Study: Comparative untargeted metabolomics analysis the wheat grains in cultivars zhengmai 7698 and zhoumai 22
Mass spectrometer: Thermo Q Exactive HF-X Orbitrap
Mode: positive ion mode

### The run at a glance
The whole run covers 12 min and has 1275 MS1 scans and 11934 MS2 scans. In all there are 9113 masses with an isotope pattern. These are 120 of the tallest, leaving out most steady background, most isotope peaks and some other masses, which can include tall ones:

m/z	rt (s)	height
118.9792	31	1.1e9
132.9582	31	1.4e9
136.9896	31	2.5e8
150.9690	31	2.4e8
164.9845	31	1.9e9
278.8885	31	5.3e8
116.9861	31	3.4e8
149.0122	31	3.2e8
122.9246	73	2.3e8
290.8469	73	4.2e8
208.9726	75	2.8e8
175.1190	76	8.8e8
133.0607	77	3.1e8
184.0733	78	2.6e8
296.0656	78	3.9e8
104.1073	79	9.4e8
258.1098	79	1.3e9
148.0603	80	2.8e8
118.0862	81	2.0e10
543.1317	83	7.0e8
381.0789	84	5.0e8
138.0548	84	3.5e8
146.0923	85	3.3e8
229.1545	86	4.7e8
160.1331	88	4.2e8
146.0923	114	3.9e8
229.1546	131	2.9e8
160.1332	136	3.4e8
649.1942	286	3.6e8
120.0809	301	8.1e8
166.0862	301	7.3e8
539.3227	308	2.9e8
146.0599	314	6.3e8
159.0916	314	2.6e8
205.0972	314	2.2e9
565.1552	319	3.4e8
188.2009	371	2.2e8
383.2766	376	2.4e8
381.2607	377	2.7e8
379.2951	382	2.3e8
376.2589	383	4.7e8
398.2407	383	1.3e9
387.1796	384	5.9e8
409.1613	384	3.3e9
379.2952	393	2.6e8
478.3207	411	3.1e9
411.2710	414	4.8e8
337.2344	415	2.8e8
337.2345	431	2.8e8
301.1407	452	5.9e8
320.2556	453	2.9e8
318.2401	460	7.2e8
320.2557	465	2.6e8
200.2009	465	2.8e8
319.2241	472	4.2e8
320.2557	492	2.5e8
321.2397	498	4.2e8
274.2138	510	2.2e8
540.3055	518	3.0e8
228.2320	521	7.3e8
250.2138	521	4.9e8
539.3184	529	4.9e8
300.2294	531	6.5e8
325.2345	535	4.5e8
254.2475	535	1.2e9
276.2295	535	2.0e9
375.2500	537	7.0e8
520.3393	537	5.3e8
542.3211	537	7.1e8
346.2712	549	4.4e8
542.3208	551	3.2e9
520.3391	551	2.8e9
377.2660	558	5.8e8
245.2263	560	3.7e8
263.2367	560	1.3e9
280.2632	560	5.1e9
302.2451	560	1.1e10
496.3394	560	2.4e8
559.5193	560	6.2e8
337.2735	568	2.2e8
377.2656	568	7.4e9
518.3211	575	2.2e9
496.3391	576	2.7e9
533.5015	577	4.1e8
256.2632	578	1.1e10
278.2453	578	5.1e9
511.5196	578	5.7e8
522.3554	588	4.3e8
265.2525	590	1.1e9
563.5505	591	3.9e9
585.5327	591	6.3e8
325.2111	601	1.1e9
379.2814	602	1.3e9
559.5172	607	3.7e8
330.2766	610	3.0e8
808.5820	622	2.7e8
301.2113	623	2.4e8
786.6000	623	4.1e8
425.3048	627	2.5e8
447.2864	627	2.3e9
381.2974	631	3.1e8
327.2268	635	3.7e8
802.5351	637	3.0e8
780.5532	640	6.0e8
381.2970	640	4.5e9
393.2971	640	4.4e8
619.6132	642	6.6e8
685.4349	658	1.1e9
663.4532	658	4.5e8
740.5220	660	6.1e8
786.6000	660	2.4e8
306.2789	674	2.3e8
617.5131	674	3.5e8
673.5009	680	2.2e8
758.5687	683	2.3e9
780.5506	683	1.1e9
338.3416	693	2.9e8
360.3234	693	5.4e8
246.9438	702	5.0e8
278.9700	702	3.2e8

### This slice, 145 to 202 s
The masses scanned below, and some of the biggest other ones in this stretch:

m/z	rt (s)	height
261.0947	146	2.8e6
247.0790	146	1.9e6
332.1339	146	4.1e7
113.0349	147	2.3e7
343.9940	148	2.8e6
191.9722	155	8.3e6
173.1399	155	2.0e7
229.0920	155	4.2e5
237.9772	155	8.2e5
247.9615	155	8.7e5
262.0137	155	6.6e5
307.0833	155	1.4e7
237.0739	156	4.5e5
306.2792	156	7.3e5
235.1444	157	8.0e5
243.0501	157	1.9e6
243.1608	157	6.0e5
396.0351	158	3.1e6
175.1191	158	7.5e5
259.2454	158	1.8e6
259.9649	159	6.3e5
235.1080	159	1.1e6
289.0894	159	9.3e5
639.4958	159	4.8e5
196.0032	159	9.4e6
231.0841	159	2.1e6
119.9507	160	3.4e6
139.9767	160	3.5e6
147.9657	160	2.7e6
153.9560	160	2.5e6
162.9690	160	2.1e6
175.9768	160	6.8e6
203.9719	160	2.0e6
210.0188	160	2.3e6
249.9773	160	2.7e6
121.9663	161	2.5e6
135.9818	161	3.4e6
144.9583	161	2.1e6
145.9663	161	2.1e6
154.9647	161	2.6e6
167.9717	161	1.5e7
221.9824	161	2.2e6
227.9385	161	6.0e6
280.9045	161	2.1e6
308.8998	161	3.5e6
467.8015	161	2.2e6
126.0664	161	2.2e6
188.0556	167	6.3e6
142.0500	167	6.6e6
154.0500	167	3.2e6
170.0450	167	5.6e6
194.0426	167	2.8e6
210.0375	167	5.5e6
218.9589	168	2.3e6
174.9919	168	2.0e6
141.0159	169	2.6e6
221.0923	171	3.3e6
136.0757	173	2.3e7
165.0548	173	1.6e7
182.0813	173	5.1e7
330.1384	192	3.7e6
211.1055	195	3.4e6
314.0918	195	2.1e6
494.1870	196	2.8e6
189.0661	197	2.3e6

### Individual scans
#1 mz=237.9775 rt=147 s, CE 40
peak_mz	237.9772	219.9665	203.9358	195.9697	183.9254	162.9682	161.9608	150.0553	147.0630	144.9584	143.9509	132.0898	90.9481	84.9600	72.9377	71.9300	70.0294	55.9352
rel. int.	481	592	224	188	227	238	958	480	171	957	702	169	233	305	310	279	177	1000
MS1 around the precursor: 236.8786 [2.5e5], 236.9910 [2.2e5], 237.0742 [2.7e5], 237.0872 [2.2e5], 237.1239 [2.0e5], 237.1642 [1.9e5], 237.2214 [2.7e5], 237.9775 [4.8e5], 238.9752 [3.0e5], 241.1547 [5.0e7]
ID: Likely inorganic or metal-containing ion. (p = 0.80)

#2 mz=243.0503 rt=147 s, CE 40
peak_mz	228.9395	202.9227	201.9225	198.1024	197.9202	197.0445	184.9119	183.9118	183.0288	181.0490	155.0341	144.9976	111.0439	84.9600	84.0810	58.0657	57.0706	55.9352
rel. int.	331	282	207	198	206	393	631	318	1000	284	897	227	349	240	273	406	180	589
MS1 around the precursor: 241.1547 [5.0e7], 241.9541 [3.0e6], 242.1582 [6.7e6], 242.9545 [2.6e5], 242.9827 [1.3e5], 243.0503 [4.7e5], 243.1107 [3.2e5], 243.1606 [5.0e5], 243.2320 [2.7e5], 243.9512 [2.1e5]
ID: Mass differences fit CH2O2 to 197.0445, C2H4O2 to 183.0288. Small ions: 57.0706 C4H9+. The spectrum may be mixed.

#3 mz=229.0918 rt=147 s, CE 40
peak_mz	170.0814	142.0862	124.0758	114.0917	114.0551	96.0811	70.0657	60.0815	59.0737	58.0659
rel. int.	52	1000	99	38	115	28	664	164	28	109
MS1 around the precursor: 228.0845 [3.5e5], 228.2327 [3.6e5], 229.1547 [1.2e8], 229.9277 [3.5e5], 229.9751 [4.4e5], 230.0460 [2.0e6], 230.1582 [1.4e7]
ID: Small ions: 114.0551 C5H8NO2+, 70.0657 C4H8N+. Commonly read as 70.0657 (proline immonium), though other structures fit. The spectrum may be mixed.

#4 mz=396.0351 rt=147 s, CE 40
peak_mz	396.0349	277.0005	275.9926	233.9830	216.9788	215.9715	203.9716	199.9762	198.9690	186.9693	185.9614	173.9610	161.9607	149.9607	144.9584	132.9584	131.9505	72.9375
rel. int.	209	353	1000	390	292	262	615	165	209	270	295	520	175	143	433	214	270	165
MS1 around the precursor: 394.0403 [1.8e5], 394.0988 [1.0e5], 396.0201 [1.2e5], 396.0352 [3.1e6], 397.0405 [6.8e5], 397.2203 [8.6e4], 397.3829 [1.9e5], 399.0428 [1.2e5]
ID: Likely inorganic or metal-containing ion. (p = 0.80)

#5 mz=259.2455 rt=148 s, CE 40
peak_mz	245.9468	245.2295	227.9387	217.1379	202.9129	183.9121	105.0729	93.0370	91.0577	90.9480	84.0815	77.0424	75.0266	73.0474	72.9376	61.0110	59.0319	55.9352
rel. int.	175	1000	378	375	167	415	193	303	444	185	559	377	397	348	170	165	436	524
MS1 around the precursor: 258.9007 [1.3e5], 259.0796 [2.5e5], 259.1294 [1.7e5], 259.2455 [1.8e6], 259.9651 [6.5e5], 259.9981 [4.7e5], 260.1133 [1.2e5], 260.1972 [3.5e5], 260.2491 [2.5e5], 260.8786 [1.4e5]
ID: No annotation.

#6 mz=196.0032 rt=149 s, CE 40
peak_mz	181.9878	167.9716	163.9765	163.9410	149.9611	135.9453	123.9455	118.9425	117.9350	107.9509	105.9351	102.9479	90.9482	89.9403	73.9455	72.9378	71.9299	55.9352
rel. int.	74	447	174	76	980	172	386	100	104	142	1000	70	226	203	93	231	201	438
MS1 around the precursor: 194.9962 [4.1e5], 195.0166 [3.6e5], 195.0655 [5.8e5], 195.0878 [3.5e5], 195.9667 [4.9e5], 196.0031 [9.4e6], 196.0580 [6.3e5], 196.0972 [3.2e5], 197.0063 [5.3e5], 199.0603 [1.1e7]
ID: Likely inorganic or metal-containing ion. (p = 0.80)

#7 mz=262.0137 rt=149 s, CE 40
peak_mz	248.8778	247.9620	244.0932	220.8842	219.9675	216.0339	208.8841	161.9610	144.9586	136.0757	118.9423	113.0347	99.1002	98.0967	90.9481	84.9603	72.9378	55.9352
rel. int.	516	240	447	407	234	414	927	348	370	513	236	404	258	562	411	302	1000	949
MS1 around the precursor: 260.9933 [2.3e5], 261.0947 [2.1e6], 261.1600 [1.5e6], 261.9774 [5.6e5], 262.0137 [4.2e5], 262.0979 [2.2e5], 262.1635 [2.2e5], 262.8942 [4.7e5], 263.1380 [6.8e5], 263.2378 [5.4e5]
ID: Likely inorganic or metal-containing ion. (p = 0.80) The spectrum may be mixed.

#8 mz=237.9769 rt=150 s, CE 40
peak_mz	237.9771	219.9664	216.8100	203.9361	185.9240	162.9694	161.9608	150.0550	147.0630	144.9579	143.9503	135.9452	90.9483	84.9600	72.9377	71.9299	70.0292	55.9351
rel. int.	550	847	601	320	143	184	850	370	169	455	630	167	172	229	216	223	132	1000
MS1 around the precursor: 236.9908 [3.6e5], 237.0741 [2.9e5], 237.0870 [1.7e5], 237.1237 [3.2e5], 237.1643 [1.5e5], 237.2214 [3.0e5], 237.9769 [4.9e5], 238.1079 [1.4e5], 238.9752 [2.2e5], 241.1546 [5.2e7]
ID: Likely inorganic or metal-containing ion. (p = 0.80)

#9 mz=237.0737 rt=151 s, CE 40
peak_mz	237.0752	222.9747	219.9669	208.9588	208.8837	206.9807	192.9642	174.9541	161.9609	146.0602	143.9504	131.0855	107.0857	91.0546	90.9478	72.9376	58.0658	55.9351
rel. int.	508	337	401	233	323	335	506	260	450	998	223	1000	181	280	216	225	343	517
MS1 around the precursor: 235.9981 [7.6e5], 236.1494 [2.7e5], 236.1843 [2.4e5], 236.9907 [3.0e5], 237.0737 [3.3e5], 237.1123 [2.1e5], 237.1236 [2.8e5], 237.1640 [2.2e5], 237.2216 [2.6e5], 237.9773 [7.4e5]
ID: Small ions: 131.0855 C10H11+, 107.0857 C8H11+, 91.0546 C7H7+, 58.0658 C3H8N+. Commonly read as 91.0546 (benzyl or tropylium), though other structures fit. The spectrum may be mixed.

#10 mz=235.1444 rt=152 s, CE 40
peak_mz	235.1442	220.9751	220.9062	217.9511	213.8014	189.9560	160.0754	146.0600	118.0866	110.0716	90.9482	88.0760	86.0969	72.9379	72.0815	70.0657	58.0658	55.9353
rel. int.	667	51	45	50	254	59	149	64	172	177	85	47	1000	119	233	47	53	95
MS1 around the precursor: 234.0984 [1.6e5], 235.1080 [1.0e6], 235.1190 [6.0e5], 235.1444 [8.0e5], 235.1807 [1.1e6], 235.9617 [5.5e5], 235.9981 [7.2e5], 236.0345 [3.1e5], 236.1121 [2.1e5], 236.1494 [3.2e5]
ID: Small ions: 86.0969 C5H12N+, 72.0815 C4H10N+, 58.0658 C3H8N+. Commonly read as 86.0969 (leucine or isoleucine immonium), though other structures fit. The spectrum may be mixed.

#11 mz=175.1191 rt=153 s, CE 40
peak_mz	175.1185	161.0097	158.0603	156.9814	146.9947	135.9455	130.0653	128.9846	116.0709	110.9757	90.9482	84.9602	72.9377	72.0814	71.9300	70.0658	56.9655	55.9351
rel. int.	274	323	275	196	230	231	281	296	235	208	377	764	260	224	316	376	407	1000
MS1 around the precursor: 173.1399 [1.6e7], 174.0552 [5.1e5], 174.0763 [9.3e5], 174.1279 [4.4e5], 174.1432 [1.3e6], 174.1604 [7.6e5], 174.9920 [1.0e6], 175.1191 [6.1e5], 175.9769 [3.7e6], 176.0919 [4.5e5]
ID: Best ion formula, uncertain: C6H15N4O2+. Much of the strong signal is not assigned to this ion. The spectrum may be mixed.

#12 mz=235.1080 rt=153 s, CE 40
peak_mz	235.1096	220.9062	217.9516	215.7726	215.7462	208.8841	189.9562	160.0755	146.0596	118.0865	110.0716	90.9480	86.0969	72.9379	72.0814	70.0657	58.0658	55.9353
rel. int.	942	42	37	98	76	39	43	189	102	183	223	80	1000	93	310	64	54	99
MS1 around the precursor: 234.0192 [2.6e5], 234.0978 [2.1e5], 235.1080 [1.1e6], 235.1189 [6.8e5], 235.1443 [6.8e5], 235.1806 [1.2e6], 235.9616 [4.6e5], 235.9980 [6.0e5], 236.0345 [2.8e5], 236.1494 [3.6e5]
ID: Best ion formula, uncertain: C12H15N2O3+. This scan alone may not settle the call. The spectrum may be mixed.

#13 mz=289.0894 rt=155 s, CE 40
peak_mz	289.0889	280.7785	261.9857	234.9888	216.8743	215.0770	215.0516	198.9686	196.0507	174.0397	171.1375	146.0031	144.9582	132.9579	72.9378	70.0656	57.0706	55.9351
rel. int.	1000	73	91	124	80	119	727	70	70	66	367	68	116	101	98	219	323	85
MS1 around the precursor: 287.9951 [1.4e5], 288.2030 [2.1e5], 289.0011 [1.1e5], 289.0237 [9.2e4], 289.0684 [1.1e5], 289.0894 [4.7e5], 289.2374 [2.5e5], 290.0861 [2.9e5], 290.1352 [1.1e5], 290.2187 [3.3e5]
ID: Small ions: 70.0656 C4H8N+, 57.0706 C4H9+. Commonly read as 70.0656 (proline immonium), though other structures fit. The spectrum may be mixed.

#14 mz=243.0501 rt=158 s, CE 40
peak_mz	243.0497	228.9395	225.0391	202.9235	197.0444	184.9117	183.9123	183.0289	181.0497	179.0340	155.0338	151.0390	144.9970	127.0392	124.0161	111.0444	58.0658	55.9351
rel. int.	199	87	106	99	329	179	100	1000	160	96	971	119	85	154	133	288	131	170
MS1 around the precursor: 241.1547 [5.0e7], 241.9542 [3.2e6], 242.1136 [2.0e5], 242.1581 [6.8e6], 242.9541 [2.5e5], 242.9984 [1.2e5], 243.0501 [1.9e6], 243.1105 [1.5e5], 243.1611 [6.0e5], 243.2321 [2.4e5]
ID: Composition C10H11O7+; not identified further. (p = 0.95)

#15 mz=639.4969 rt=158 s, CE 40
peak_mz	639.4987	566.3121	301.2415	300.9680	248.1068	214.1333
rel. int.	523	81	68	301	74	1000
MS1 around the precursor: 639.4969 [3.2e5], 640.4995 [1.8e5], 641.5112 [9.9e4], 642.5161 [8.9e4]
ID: Best ion formula, uncertain: C39H68NaO5+.

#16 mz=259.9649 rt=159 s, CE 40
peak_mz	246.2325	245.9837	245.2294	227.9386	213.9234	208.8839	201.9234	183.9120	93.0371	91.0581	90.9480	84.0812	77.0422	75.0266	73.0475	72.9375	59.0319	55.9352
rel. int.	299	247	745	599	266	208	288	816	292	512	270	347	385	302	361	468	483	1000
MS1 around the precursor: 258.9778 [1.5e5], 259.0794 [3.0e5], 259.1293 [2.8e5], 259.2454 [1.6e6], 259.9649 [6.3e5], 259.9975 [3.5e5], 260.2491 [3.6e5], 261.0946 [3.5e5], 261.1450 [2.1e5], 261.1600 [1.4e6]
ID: Mass differences fit CH4O to 227.9386. The spectrum may be mixed.

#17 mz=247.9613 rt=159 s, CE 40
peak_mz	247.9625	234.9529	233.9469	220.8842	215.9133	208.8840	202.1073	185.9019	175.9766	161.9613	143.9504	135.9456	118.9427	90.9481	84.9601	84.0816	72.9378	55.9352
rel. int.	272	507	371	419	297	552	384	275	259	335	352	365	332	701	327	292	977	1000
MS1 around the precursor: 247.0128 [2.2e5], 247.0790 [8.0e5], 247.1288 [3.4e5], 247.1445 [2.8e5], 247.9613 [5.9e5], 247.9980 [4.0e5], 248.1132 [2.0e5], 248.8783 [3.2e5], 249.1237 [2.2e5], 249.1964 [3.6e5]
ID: Likely inorganic or metal-containing ion. (p = 0.80) The spectrum may be mixed.

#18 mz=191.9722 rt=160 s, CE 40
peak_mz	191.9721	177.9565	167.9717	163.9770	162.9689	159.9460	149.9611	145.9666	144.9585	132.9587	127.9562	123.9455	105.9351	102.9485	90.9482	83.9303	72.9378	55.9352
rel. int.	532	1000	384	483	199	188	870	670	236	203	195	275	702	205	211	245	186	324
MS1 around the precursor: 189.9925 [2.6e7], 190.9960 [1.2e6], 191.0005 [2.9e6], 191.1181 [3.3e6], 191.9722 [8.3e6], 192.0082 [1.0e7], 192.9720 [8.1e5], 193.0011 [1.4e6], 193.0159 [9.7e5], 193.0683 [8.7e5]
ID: Likely inorganic or metal-containing ion. (p = 0.80) The spectrum may be mixed.

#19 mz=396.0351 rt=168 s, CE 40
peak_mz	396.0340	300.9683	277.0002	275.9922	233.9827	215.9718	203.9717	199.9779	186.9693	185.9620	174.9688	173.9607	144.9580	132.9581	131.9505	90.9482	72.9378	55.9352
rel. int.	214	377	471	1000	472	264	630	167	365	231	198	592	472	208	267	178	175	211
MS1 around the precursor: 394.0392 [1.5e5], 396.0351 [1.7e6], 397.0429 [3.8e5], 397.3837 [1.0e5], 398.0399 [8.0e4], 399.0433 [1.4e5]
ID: Likely inorganic or metal-containing ion. (p = 0.80)

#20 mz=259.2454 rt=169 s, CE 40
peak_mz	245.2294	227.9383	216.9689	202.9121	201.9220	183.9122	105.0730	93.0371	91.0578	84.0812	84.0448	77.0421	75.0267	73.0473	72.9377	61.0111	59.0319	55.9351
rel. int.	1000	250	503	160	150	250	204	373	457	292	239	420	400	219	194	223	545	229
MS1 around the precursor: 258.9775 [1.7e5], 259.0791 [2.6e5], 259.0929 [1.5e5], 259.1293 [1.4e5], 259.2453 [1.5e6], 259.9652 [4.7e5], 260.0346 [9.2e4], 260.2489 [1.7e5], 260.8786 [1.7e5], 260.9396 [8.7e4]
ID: No annotation.

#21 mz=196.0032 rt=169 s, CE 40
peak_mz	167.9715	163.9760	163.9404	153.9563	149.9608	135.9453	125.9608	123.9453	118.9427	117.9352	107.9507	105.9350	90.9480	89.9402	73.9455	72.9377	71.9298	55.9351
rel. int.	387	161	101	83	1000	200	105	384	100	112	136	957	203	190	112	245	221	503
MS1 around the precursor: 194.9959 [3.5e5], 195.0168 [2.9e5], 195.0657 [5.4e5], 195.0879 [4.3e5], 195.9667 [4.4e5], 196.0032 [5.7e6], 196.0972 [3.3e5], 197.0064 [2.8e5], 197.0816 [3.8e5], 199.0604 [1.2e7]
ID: Likely inorganic or metal-containing ion. (p = 0.80)

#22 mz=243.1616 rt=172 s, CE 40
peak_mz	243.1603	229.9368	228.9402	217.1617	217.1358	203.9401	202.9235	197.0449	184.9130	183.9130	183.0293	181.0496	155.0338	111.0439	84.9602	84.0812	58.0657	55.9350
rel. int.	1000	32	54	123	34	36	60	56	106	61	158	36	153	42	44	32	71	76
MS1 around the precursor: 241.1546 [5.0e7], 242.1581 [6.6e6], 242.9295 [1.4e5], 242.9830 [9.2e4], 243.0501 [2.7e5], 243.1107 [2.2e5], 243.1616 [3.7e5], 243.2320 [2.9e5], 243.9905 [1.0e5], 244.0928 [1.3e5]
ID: Small ions: 84.0812 C5H10N+, 58.0657 C3H8N+. Commonly read as 84.0812 (lysine or pipecolate immonium), though other structures fit. The spectrum may be mixed.

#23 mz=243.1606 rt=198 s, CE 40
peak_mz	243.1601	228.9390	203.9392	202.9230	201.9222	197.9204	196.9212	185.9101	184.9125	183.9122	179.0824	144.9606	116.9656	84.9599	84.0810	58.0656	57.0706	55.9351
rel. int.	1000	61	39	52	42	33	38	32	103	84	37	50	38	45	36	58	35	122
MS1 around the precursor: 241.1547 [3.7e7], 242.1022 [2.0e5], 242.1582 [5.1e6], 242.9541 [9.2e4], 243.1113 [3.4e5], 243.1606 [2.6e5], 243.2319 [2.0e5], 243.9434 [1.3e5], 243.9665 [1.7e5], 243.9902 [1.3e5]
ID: Small ions: 84.0810 C5H10N+, 58.0656 C3H8N+, 57.0706 C4H9+. Commonly read as 84.0810 (lysine or pipecolate immonium), though other structures fit. The spectrum may be mixed.

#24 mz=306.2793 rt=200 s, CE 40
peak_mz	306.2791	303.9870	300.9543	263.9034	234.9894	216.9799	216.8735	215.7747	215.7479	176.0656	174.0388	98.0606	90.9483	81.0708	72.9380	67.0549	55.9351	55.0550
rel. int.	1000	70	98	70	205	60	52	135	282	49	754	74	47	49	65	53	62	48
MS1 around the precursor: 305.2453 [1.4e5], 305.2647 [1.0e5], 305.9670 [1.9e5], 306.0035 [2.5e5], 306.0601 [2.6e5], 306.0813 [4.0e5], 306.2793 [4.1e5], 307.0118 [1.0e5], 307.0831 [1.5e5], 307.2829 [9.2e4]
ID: Best ion formula, uncertain: C20H36NO+. This spectrum alone may not be enough to confirm it. Much of the strong signal is not assigned to this ion. The spectrum may be mixed.

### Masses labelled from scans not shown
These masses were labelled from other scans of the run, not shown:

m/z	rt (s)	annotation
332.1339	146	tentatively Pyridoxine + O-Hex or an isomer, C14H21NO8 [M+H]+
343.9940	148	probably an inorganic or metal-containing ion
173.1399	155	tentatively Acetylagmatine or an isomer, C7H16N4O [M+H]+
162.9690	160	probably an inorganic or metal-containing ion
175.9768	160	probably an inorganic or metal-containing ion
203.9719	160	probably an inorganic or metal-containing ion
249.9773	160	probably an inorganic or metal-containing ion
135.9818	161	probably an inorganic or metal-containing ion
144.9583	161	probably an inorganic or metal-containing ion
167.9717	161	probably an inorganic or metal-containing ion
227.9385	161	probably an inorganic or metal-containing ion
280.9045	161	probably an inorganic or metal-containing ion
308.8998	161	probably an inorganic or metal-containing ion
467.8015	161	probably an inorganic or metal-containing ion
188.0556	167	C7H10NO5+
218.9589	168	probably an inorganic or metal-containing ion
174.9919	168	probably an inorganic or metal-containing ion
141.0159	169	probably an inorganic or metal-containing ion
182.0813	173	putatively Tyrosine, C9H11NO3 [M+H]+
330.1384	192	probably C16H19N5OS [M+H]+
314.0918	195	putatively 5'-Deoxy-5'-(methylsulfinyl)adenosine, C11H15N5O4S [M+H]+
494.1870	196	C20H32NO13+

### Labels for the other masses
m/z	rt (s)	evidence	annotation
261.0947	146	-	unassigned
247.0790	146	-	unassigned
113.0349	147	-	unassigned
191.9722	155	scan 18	probably an inorganic or metal-containing ion
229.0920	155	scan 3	unassigned
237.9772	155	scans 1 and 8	probably an inorganic or metal-containing ion
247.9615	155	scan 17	probably an inorganic or metal-containing ion
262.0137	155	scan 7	probably an inorganic or metal-containing ion
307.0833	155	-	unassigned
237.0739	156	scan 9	unassigned
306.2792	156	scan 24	tentatively C20H36NO+ (the spectrum may be mixed)
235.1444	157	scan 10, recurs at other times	unassigned (perhaps background, or a peak's tail)
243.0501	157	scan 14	C10H11O7+
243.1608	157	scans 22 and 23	unassigned
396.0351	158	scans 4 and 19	probably an inorganic or metal-containing ion
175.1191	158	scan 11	tentatively C6H15N4O2+ (the spectrum may be mixed)
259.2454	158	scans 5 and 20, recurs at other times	unassigned (perhaps background, or a peak's tail)
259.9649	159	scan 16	unassigned
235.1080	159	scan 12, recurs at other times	tentatively C12H15N2O3+ (the spectrum may be mixed) (perhaps background, or a peak's tail)
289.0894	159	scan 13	unassigned
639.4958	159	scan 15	tentatively C39H68NaO5+
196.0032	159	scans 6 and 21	probably an inorganic or metal-containing ion
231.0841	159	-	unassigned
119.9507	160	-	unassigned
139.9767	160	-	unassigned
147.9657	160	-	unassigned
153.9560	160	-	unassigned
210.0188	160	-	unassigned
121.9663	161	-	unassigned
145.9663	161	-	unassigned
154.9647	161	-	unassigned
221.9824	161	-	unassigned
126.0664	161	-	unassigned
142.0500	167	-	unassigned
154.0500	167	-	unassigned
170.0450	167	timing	probably [M+H-H2O]+ of the molecule that gives 188.0556 (C7H9NO5)
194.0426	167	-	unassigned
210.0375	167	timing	probably [M+Na]+ of the molecule that gives 188.0556 (C7H9NO5)
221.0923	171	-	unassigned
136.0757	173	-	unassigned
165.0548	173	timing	probably [M+H-NH3]+ of the molecule that gives 182.0813 (putatively Tyrosine)
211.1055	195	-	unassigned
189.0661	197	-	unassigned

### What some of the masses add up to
- At 167 s, 3 masses probably come from one molecule, C7H9NO5: 188.0556 [M+H]+, 210.0375 [M+Na]+ and 170.0450 [M+H-H2O]+.
- At 173 s, 2 masses probably come from one molecule, putatively Tyrosine (C9H11NO3): 182.0813 [M+H]+ and 165.0548 [M+H-NH3]+.